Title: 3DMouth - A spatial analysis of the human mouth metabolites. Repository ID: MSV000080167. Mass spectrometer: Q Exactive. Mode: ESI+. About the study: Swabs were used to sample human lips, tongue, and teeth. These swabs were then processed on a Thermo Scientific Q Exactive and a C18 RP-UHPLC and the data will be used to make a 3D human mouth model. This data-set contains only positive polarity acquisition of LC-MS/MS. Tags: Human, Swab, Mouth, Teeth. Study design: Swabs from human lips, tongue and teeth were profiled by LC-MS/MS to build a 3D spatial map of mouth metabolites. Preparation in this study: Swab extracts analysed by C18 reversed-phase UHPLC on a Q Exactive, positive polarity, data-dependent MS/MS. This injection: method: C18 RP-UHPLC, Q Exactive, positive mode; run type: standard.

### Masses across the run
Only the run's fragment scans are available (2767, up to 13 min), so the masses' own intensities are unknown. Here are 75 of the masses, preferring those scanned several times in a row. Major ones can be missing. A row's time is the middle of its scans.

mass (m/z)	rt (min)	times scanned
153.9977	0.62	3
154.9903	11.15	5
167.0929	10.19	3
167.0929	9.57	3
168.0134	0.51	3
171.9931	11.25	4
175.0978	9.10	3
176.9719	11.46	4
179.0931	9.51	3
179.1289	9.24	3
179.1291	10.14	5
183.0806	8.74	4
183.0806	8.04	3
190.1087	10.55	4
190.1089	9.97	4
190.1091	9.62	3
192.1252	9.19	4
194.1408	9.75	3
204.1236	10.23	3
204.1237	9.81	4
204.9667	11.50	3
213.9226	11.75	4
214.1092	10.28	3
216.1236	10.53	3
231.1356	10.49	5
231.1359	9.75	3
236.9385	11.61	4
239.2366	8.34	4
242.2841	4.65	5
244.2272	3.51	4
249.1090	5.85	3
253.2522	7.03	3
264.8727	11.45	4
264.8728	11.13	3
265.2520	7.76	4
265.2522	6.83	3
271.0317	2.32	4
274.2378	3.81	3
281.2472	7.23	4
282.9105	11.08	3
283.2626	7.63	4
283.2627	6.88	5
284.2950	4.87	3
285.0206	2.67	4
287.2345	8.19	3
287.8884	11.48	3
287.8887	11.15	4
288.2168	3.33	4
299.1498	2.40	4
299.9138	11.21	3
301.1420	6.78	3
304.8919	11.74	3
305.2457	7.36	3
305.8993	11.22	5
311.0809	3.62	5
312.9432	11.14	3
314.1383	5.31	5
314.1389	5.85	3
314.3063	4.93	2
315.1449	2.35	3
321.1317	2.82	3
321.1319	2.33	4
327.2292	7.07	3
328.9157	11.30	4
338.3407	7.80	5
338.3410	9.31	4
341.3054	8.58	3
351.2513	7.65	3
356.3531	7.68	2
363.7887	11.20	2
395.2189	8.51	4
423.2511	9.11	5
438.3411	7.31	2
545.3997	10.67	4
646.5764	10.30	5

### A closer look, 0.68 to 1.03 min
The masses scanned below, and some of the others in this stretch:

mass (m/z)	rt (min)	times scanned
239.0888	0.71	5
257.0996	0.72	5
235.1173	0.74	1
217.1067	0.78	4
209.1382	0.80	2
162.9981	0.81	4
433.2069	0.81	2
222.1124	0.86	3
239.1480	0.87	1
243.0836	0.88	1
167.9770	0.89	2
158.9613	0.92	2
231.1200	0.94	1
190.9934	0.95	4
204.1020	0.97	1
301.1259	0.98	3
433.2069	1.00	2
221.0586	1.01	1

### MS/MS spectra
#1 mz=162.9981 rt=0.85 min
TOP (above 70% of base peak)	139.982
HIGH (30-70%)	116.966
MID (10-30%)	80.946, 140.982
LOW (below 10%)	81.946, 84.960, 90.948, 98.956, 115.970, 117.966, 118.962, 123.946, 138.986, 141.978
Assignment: Reads as inorganic or metal-containing ion. (p = 0.80)

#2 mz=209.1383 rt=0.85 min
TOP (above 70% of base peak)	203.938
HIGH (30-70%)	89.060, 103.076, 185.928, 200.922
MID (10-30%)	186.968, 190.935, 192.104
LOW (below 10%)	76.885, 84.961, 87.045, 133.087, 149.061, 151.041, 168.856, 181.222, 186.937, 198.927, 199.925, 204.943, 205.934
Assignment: Ion formula C9H21O5+; adduct and structure open. Much of the strong signal is not assigned to this ion.

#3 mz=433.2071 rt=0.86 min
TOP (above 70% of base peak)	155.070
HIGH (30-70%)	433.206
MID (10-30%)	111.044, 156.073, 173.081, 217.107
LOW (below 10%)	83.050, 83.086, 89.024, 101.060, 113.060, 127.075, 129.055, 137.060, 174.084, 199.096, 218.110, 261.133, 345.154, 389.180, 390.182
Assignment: [M+H]+ of C20H32O10; best candidate, uncertain: 1,4,7,14,17,20-hexaoxacyclohexacosane-8,13,21,26-tetrone, O=C1CCCCC(=O)OCCOCCOC(=O)CCCCC(=O)OCCOCCO1. (p = 0.67). Likely class: Carboxylic acids and derivatives.
Peak formulas, by exact mass:
- 433.206 C20H33O10+ precursor
- 389.180 C18H29O9+ loss of C2H4O
- 217.107 C10H17O5+
- 173.081 C8H13O4+
- 155.070 C8H11O3+
- 129.055 C6H9O3+
- 127.075 C7H11O2+
- 111.044 C6H7O2+
- 83.050 C5H7O+
Possible structures for C20H32O10 [M+H]+ (probability):
- 1,4,7,14,17,20-hexaoxacyclohexacosane-8,13,21,26-tetrone, O=C1CCCCC(=O)OCCOCCOC(=O)CCCCC(=O)OCCOCCO1 (0.67)
- none of these (0.33)

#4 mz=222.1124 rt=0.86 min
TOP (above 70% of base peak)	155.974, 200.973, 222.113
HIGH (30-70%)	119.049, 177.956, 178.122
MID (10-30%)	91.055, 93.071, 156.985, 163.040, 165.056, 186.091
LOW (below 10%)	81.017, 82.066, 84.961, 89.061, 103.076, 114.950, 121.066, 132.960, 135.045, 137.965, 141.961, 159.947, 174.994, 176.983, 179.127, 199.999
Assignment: Ion formula C12H16NO3+; adduct and structure open.

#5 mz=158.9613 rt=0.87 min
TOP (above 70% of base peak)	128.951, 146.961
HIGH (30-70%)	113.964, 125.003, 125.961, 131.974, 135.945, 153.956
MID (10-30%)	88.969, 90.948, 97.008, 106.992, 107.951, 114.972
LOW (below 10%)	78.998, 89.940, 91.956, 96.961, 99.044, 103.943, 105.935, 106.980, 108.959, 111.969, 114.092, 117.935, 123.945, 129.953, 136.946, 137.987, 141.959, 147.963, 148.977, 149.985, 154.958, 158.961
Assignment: Reads as salt cluster ion. (p = 0.80)

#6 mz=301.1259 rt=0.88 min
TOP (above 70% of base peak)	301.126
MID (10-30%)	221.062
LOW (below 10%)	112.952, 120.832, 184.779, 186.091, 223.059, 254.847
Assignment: Ion formula probably C13H18N4NaO3+. Another ion of the same compound would help confirm this.

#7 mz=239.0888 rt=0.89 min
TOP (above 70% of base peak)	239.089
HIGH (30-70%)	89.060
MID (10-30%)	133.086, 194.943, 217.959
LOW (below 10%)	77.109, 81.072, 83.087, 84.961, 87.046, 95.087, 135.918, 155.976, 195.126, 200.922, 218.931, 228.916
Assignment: Ion formula probably C10H16NaO5+. Another ion of the same compound would help confirm this.

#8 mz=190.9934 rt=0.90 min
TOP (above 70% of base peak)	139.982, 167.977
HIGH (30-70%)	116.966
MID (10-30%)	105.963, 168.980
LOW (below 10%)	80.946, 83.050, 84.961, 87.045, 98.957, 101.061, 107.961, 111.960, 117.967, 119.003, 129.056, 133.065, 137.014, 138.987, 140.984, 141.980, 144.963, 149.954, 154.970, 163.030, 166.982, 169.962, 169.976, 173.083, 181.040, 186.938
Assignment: Reads as inorganic or metal-containing ion. (p = 0.80)

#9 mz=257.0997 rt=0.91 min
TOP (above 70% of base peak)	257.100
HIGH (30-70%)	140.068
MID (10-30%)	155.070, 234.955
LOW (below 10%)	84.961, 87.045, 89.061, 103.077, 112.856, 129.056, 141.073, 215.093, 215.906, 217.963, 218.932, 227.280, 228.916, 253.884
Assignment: Ion formula probably C10H18NaO6+. Another ion of the same compound would help confirm this.

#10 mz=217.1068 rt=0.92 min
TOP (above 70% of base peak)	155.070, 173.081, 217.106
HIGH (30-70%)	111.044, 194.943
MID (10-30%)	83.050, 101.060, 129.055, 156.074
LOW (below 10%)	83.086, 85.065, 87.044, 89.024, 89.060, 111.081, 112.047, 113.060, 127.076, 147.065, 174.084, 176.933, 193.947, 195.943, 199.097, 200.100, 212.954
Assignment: Ion formula probably C10H17O5+. (p = 0.86).
Peak formulas, by exact mass:
- 217.106 C10H17O5+ precursor
- 199.097 C10H15O4+ loss of H2O
- 173.081 C8H13O4+ loss of C2H4O
- 155.070 C8H11O3+ loss of C2H6O2
- 129.055 C6H9O3+ loss of C4H8O2
- 127.076 C7H11O2+ loss of C3H6O3
- 111.044 C6H7O2+ loss of C4H10O3
- 101.060 C5H9O2+ loss of C5H8O3
- 89.060 C4H9O2+ loss of C6H8O3
- 83.050 C5H7O+ loss of C5H10O4

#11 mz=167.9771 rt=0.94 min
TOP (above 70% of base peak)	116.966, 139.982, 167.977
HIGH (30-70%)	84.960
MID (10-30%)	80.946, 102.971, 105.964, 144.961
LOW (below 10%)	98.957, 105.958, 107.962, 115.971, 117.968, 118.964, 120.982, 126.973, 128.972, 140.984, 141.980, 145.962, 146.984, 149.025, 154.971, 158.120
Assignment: Reads as inorganic or metal-containing ion. (p = 0.80)

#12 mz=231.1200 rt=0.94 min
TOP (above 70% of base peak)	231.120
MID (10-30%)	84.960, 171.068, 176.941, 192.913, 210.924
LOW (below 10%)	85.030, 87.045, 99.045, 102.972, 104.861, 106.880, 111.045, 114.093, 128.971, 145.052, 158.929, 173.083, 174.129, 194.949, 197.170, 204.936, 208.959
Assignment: Ion formula probably C9H20NaO5+. A better scan would help confirm this.

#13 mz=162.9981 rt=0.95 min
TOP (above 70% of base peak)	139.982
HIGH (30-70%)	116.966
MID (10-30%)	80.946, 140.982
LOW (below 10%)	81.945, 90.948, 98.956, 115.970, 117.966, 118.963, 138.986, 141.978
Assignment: Reads as inorganic or metal-containing ion. (p = 0.80)

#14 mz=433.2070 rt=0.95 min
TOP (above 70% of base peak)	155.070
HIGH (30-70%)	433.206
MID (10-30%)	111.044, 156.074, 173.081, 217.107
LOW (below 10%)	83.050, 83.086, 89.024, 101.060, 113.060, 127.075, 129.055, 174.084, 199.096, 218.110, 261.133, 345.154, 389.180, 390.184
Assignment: [M+H]+ of C20H32O10; best candidate, uncertain: 1,4,7,14,17,20-hexaoxacyclohexacosane-8,13,21,26-tetrone, O=C1CCCCC(=O)OCCOCCOC(=O)CCCCC(=O)OCCOCCO1. (p = 0.67). Likely class: Carboxylic acids and derivatives.
Peak formulas, by exact mass:
- 433.206 C20H33O10+ precursor
- 389.180 C18H29O9+ loss of C2H4O
- 217.107 C10H17O5+
- 173.081 C8H13O4+
- 155.070 C8H11O3+
- 129.055 C6H9O3+
- 127.075 C7H11O2+
- 111.044 C6H7O2+
- 83.050 C5H7O+
Possible structures for C20H32O10 [M+H]+ (probability):
- 1,4,7,14,17,20-hexaoxacyclohexacosane-8,13,21,26-tetrone, O=C1CCCCC(=O)OCCOCCOC(=O)CCCCC(=O)OCCOCCO1 (0.67)
- none of these (0.33)

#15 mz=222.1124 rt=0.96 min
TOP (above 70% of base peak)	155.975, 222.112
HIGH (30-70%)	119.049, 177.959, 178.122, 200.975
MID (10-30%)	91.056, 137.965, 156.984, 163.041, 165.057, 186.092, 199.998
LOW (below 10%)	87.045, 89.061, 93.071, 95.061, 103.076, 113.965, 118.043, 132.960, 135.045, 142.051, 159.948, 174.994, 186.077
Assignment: Ion formula C12H16NO3+; adduct and structure open. A better scan would help confirm this.

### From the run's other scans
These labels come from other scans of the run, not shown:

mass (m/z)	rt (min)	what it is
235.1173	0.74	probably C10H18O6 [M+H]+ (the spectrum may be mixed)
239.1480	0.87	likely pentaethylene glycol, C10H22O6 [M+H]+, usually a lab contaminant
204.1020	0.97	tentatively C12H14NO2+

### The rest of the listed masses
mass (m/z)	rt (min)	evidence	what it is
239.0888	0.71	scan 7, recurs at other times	tentatively C10H16NaO5+ (perhaps background, or a peak's tail)
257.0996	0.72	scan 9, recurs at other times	tentatively C10H18NaO6+ (perhaps background, or a peak's tail)
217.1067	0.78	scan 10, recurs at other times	tentatively C10H17O5+ (perhaps background, or a peak's tail)
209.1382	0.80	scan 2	probably C9H21O5+ (the spectrum may be mixed)
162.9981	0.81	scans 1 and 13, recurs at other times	probably an inorganic or metal-containing ion (perhaps background, or a peak's tail)
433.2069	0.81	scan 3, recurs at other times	tentatively 1,4,7,14,17,20-hexaoxacyclohexacosane-8,13,21,26-tetrone, C20H32O10 [M+H]+, usually a lab contaminant (perhaps background, or a peak's tail)
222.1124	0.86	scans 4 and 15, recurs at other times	probably C12H16NO3+ (perhaps background, or a peak's tail)
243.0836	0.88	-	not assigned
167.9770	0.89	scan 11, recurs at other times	probably an inorganic or metal-containing ion (perhaps background, or a peak's tail)
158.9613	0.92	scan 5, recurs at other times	probably a salt cluster ion (perhaps background, or a peak's tail)
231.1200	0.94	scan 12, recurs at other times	tentatively C9H20NaO5+ (perhaps background, or a peak's tail)
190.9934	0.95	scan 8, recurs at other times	probably an inorganic or metal-containing ion (perhaps background, or a peak's tail)
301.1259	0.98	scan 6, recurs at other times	tentatively C13H18N4NaO3+ (perhaps background, or a peak's tail)
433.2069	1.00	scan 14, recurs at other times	tentatively 1,4,7,14,17,20-hexaoxacyclohexacosane-8,13,21,26-tetrone, C20H32O10 [M+H]+, usually a lab contaminant (perhaps background, or a peak's tail)
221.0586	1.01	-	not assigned